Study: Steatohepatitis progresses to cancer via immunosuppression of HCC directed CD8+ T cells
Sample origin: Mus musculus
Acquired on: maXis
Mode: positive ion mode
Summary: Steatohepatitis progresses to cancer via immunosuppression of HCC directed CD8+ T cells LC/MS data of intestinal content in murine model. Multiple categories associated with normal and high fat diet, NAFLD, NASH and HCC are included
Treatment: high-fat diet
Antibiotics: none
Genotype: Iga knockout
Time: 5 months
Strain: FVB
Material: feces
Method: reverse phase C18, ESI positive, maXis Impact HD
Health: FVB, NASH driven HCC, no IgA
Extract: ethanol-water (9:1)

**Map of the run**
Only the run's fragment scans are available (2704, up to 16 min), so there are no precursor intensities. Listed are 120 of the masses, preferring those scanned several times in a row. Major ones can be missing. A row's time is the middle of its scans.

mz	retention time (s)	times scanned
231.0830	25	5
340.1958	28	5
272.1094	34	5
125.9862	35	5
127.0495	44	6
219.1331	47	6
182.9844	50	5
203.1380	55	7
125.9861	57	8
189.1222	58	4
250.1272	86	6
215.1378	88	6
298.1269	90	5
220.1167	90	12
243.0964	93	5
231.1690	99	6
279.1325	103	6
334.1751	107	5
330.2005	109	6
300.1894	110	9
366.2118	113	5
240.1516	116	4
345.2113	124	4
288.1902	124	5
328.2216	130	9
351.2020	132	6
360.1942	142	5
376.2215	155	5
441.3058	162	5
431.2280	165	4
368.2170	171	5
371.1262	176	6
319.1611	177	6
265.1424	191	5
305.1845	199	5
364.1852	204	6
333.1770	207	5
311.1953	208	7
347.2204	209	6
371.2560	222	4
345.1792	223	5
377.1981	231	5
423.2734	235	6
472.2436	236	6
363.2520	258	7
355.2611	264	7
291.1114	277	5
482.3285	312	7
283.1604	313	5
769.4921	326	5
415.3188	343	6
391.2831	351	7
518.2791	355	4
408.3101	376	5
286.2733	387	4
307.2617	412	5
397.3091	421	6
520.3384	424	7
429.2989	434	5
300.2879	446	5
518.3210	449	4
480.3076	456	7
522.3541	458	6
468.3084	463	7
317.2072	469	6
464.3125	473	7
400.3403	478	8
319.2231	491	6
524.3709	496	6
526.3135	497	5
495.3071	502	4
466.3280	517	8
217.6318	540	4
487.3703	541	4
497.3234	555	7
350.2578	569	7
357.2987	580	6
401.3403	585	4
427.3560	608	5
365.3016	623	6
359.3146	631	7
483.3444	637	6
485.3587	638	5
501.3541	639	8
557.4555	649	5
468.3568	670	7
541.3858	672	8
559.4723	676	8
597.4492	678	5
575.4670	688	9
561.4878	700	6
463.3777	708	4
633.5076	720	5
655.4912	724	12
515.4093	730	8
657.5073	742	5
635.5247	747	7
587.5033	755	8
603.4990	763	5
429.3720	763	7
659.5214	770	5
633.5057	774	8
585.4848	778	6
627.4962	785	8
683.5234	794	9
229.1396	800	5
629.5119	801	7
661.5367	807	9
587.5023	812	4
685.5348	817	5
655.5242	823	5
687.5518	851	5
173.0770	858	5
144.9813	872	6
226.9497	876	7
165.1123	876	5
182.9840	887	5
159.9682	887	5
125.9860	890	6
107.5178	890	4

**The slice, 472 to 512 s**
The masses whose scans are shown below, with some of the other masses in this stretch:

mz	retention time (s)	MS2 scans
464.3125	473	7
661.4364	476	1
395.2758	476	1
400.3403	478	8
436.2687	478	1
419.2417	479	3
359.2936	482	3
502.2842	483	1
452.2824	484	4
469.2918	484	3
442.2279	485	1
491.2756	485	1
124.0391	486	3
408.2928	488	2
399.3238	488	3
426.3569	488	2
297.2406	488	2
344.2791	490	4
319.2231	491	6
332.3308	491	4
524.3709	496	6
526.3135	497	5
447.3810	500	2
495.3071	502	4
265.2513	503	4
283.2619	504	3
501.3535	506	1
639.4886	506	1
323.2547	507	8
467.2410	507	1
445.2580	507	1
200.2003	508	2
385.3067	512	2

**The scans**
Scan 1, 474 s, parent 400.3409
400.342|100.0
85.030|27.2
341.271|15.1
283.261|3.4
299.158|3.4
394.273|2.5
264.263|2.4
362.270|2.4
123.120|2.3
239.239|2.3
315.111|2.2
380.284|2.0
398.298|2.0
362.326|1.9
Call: [M+H]+ of CAR 16:0, C23H45NO4 (rule-based lipid annotation).
Peak assignments: 400.342 = precursor | 362.326 = C20H44NO4+ | 283.261 = C18H35O2+

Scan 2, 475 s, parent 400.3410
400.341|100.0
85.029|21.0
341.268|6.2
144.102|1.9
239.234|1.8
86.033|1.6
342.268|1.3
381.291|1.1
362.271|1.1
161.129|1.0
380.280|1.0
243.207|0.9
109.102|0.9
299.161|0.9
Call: Lipid: CAR 16:0 (C23H45NO4, [M+H]+).
Peak assignments: 400.341 = precursor | 341.268 = C20H37O4+ | 239.234 = C16H31O+ | 144.102 = C7H14NO2+ | 109.102 = C8H13+ | 85.029 = C4H5O2+

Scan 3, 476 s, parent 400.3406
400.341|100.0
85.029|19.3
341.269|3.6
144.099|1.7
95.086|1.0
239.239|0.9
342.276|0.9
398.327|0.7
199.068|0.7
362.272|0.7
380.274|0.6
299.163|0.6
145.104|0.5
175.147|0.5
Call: The ion is C23H46NO4+. Class: Fatty Acyls.
Peak assignments: 400.341 = precursor | 341.269 = C20H37O4+ | 95.086 = C7H11+ | 85.029 = C4H5O2+

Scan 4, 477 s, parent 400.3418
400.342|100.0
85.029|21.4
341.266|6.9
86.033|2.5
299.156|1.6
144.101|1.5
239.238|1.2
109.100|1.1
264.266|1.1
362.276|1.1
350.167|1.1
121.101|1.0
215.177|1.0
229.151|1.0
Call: CAR 16:0, C23H45NO4, [M+H]+; acylcarnitine by its class-specific fragments. Branching and the place of the chain on the backbone are not determined.
Peak assignments: 400.342 = precursor | 341.266 = C20H37O4+ | 264.266 = C18H34N+ | 215.177 = C16H23+ | 144.101 = C7H14NO2+ | 121.101 = C9H13+ | 109.100 = C8H13+

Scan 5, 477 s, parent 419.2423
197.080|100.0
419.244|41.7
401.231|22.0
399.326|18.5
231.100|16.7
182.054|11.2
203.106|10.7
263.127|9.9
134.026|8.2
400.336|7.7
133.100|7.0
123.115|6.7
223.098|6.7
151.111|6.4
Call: The ion is C24H35O6+. Class: Prenol lipids.
Peak assignments: 419.244 = precursor | 401.231 = C24H33O5+ | 263.127 = C15H19O4+ | 231.100 = C14H15O3+ | 203.106 = C13H15O2+ | 197.080 = C10H13O4+ | 151.111 = C10H15O+ | 133.100 = C10H13+

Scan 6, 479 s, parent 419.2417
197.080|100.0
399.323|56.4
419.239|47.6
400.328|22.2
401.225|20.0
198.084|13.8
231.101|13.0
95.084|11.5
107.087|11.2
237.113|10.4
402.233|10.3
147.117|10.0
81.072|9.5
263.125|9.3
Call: Tentative composition C24H35O6+. This scan alone may not settle the call.

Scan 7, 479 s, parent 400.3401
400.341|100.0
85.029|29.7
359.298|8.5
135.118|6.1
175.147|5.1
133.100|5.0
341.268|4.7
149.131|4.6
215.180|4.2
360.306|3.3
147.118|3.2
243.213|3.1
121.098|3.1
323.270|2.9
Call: The ion is C23H46NO4+. This scan alone may not settle the call.

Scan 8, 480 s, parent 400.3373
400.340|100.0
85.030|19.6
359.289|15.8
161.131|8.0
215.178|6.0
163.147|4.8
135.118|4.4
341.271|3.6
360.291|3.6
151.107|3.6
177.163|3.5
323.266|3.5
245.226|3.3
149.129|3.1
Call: The ion is C23H46NO4+. This scan alone may not settle the call.

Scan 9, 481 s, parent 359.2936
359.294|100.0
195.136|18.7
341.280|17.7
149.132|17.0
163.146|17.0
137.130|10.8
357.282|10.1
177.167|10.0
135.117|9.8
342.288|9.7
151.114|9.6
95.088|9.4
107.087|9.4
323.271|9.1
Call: The ion is C24H39O2+. This scan alone may not settle the call.

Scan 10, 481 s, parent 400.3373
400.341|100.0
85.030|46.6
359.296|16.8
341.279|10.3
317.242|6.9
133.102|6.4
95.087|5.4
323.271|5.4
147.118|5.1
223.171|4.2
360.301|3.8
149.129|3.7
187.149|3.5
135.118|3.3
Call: The ion is C23H46NO4+. This scan alone may not settle the call.

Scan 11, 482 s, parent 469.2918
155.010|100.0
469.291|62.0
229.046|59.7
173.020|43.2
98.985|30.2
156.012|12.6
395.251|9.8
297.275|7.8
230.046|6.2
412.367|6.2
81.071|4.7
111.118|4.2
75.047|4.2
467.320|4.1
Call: A weak lead: LPG O-16:1, C22H45O8P, [M+H]+. This scan alone may not settle the call.
Peak assignments: 469.291 = precursor | 229.046 = C6H14O7P+ | 173.020 = C3H10O6P+ | 155.010 = C3H8O5P+

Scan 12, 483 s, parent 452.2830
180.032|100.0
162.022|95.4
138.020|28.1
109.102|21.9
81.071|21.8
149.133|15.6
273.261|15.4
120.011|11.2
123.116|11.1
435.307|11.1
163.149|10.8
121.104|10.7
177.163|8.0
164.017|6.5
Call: Tentatively CC(=O)NC(CS(=O)CC=C(C)CCC=C(C)CCC=C(C)CCC=C(C)C)C(=O)O (C25H41NO4S, [M+H]+).
Peak assignments: 273.261 = C17H37S+ | 180.032 = C5H10NO4S+ | 177.163 = C13H21+ | 162.022 = C5H8NO3S+ | 149.133 = C11H17+ | 138.020 = C3H8NO3S+ | 123.116 = C9H15+ | 120.011 = C3H6NO2S+ | 109.102 = C8H13+ | 81.071 = C6H9+
Ranked candidates for C25H41NO4S [M+H]+: CC(=O)NC(CS(=O)CC=C(C)CCC=C(C)CCC=C(C)CCC=C(C)C)C(=O)O (52%) | none of these (48%)

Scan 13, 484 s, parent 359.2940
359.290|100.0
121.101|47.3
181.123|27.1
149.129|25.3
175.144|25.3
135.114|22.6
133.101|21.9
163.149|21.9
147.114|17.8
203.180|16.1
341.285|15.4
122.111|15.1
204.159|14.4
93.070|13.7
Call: Neutral losses: H2O to 341.285. Low-mass fragments fit 133.101 C10H13+, 121.101 C9H13+, 93.070 C7H9+. Formula: undetermined. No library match.

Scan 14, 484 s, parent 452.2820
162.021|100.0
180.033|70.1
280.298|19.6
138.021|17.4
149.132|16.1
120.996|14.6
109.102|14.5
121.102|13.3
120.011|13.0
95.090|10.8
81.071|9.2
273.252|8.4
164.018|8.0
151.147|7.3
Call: Tentatively CC(=O)NC(CS(=O)CC=C(C)CCC=C(C)CCC=C(C)CCC=C(C)C)C(=O)O (C25H41NO4S, [M+H]+).
Peak assignments: 280.298 = C19H38N+ | 180.033 = C5H10NO4S+ | 162.021 = C5H8NO3S+ | 151.147 = C11H19+ | 149.132 = C11H17+ | 138.021 = C3H8NO3S+ | 121.102 = C9H13+ | 120.996 = C3H5O3S+ | 120.011 = C3H6NO2S+ | 109.102 = C8H13+
Ranked candidates for C25H41NO4S [M+H]+: CC(=O)NC(CS(=O)CC=C(C)CCC=C(C)CCC=C(C)CCC=C(C)C)C(=O)O (52%) | none of these (48%)

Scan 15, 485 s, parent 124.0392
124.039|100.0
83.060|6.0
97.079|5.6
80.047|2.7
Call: Tentative composition C6H6NO2+.

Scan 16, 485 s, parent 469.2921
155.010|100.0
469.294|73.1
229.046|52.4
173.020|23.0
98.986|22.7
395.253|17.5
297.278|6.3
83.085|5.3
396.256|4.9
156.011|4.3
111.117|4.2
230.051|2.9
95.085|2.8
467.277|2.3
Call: [M+H]+ of LPG O-16:1, C22H45O8P.
Peak assignments: 469.294 = precursor | 395.253 = C19H40O6P+ | 297.278 = C19H37O2+ | 229.046 = C6H14O7P+ | 173.020 = C3H10O6P+ | 155.010 = C3H8O5P+ | 111.117 = C8H15+ | 83.085 = C6H11+

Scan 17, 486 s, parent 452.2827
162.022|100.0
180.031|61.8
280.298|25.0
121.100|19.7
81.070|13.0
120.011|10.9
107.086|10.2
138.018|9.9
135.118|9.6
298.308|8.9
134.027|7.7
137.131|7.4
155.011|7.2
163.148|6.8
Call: Tentatively CC(=O)NC(CS(=O)CC=C(C)CCC=C(C)CCC=C(C)CCC=C(C)C)C(=O)O (C25H41NO4S, [M+H]+).
Peak assignments: 280.298 = C19H38N+ | 180.031 = C5H10NO4S+ | 163.148 = C12H19+ | 162.022 = C5H8NO3S+ | 138.018 = C6H4NO3+ | 137.131 = C10H17+ | 134.027 = C4H8NO2S+ | 121.100 = C9H13+ | 120.011 = C3H6NO2S+ | 107.086 = C8H11+ | 81.070 = C6H9+
Ranked candidates for C25H41NO4S [M+H]+: CC(=O)NC(CS(=O)CC=C(C)CCC=C(C)CCC=C(C)CCC=C(C)C)C(=O)O (51%) | none of these (49%)

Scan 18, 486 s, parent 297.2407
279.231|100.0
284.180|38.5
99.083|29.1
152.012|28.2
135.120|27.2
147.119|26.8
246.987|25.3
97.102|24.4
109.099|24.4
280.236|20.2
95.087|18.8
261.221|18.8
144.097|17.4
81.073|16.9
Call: The ion is C18H33O3+. Some main peaks are unassigned, so the spectrum may be mixed.

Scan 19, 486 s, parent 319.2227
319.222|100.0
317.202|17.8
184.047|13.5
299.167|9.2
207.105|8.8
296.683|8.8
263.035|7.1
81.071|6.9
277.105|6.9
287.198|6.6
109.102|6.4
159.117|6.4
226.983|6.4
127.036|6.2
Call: The ion is C18H32NaO3+. This ion alone may not settle the call.

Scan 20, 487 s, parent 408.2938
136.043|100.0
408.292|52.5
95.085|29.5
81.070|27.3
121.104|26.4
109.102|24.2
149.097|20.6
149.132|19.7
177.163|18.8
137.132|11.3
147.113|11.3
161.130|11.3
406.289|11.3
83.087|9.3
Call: Likely formula C24H41NO2S ([M+H]+, ion C24H42NO2S+). Class: Prenol lipids. This scan alone may not settle the call.
Peak assignments: 177.163 = C13H21+ | 149.132 = C11H17+ | 137.132 = C10H17+ | 136.043 = C4H10NO2S+ | 109.102 = C8H13+ | 95.085 = C7H11+ | 81.070 = C6H9+
Ranked candidates for C24H41NO2S [M+H]+: COC(=O)C(N)CSCC=C(C)CCC=C(C)CCC=C(C)CCC=C(C)C (30%) | COC(=O)C(CS)NCC=C(C)CCC=C(C)CCC=C(C)CCC=C(C)C (3%) | COC(=O)C(N)CSC(C=C(C)CCC=C(C)C)CC=C(C)CCC=C(C)C (3%) | none of these (64%)

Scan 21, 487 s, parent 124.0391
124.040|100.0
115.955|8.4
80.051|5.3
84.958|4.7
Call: The ion is C6H6NO2+. This scan alone may not settle the call.

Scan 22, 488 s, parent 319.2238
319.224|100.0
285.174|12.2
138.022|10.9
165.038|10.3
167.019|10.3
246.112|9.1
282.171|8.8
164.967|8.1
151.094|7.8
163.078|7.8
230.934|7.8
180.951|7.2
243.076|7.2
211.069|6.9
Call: Tentative composition C20H31O3+. This scan alone may not settle the call.

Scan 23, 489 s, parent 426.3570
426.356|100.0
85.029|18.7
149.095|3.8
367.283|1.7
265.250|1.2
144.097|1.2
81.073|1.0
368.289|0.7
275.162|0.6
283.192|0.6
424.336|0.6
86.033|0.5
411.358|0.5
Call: The ion is C25H48NO4+. This scan alone may not settle the call.

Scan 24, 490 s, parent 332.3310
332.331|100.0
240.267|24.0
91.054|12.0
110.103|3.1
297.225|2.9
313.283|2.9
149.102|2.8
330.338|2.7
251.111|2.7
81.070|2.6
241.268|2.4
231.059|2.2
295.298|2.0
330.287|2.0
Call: Tentatively Benzyl-dimethyl-tetradecylammonium, CCCCCCCCCCCCCC[N+](C)(C)Cc1ccccc1 or a related isomer (C23H42N, [M]+). Class: Benzene and substituted derivatives.
Peak assignments: 332.331 = precursor | 240.267 = C16H34N+ | 91.054 = C7H7+ | 81.070 = C6H9+

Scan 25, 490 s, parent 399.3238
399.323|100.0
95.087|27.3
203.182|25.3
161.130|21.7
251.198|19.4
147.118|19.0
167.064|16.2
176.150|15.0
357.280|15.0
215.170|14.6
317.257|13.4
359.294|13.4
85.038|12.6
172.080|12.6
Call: The ion is C27H43O2+.

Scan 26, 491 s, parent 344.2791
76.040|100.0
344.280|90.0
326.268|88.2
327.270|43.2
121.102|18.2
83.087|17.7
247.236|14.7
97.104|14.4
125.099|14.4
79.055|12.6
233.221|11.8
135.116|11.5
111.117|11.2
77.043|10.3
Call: The ion is C19H38NO4+. Class: Carboxylic acids and derivatives.
Peak assignments: 344.280 = precursor | 326.268 = C19H36NO3+ | 135.116 = C10H15+ | 111.117 = C8H15+ | 76.040 = C2H6NO2+

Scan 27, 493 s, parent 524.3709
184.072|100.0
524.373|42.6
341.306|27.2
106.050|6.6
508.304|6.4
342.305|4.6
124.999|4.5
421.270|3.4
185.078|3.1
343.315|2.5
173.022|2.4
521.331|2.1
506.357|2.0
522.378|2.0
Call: The ion is C26H55NO7P+. Class: Glycerophospholipids.
Peak assignments: 524.373 = precursor | 341.306 = C21H41O3+ | 184.072 = C5H15NO4P+ | 124.999 = C2H6O4P+ | 106.050 = C3H8NO3+

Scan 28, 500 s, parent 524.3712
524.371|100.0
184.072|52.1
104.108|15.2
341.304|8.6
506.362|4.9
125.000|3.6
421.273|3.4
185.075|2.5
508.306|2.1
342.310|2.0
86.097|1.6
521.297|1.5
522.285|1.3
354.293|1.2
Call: Lipid: LPC 18:0 (C26H54NO7P, [M+H]+). Branching and the place of the chain on the backbone are not determined.
Peak assignments: 524.371 = precursor | 506.362 = C26H53NO6P+ | 341.304 = C21H41O3+ | 184.072 = C5H15NO4P+ | 125.000 = C2H6O4P+ | 104.108 = C5H14NO+

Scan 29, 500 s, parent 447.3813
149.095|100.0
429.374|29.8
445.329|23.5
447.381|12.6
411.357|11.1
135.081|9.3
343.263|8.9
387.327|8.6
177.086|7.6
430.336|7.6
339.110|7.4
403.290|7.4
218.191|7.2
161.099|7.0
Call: The ion is C29H51O3+.
Peak assignments: 447.381 = precursor | 429.374 = C29H49O2+ | 387.327 = C26H43O2+ | 149.095 = C10H13O+
Ranked candidates for C29H50O3 [M+H]+: Tocopherylquinone, CC1=C(C)C(=O)C(CCC(C)(O)CCCC(C)CCCC(C)CCCC(C)C)=C(C)C1=O (24%) | none of these (76%)

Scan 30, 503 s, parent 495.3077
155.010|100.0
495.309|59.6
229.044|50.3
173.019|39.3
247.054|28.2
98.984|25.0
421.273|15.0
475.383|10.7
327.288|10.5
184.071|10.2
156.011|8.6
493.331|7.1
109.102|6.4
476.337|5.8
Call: Probably LPG O-18:2, C24H47O8P, as [M+H]+.
Peak assignments: 495.309 = precursor | 327.288 = C20H39O3+ | 173.019 = C3H10O6P+ | 155.010 = C3H8O5P+ | 109.102 = C8H13+ | 98.984 = H4O4P+

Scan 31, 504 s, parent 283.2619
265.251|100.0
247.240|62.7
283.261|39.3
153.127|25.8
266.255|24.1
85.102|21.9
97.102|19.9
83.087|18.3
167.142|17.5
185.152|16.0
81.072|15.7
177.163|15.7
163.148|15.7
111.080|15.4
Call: The ion is C18H35O2+.
Peak assignments: 283.261 = precursor | 265.251 = C18H33O+ | 247.240 = C18H31+ | 185.152 = C11H21O2+ | 167.142 = C11H19O+ | 153.127 = C10H17O+ | 111.080 = C7H11O+ | 97.102 = C7H13+

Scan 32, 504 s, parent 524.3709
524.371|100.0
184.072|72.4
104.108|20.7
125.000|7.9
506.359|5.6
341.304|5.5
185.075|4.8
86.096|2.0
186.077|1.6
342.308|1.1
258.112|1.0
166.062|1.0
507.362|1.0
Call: [M+H]+ of LPC 18:0, C26H54NO7P (rule-based lipid annotation).
Peak assignments: 524.371 = precursor | 506.359 = C26H53NO6P+ | 341.304 = C21H41O3+ | 184.072 = C5H15NO4P+ | 125.000 = C2H6O4P+ | 104.108 = C5H14NO+

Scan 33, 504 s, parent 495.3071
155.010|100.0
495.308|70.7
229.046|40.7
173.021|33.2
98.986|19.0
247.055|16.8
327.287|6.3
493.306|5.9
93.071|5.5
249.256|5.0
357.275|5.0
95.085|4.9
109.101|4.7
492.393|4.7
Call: Probably LPG O-18:2, C24H47O8P, as [M+H]+.
Peak assignments: 327.287 = C20H39O3+ | 249.256 = C18H33+ | 247.055 = C6H16O8P+ | 229.046 = C6H14O7P+ | 173.021 = C3H10O6P+ | 155.010 = C3H8O5P+ | 109.101 = C8H13+ | 95.085 = C7H11+

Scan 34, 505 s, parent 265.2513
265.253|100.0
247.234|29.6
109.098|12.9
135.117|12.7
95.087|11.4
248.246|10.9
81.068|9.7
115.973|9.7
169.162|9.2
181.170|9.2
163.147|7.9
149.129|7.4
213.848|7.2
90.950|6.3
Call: The ion is C18H33O+.

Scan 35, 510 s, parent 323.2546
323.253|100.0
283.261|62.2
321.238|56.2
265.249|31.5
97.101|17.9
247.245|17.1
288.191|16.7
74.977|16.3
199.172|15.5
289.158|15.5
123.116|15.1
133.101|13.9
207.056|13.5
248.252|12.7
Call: Low-mass fragments fit 97.101 C7H13+. Formula: undetermined. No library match.

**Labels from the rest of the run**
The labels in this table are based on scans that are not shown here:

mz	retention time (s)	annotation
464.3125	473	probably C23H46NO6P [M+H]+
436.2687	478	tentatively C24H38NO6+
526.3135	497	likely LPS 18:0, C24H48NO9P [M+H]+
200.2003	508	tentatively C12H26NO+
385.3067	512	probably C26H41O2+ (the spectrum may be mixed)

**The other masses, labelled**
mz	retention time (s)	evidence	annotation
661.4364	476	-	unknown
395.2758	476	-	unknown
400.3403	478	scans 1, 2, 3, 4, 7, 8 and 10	CAR 16:0, C23H45NO4 [M+H]+
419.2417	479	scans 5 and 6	C24H35O6+
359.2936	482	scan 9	probably C24H39O2+
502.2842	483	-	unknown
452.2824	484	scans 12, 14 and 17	tentatively CC(=O)NC(CS(=O)CC=C(C)CCC=C(C)CCC=C(C)CCC=C(C)C)C(=O)O, C25H41NO4S [M+H]+
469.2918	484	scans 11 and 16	LPG O-16:1, C22H45O8P [M+H]+
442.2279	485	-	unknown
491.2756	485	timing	probably [M+Na]+ of the molecule that gives 469.2918 (LPG O-16:1)
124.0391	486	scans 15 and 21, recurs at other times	tentatively C6H6NO2+ (perhaps background, or a peak's tail)
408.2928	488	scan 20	probably C24H41NO2S [M+H]+
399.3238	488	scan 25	probably C27H43O2+
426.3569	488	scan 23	probably C25H48NO4+
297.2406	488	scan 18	probably C18H33O3+ (the spectrum may be mixed)
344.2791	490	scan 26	C19H38NO4+
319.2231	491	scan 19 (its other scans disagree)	probably C18H32NaO3+
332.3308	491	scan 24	tentatively Benzyl-dimethyl-tetradecylammonium or an isomer, C23H42N [M]+, usually a lab contaminant
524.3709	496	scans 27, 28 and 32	LPC 18:0, C26H54NO7P [M+H]+
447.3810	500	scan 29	C29H51O3+
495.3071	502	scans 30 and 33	likely LPG O-18:2, C24H47O8P [M+H]+
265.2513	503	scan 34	probably C18H33O+
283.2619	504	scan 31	C18H35O2+
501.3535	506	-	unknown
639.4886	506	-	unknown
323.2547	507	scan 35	unknown
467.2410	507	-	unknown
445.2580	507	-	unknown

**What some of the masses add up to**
- At 484 s, 2 masses probably come from one molecule, LPG O-16:1 (C22H45O8P): 469.2918 [M+H]+ and 491.2756 [M+Na]+.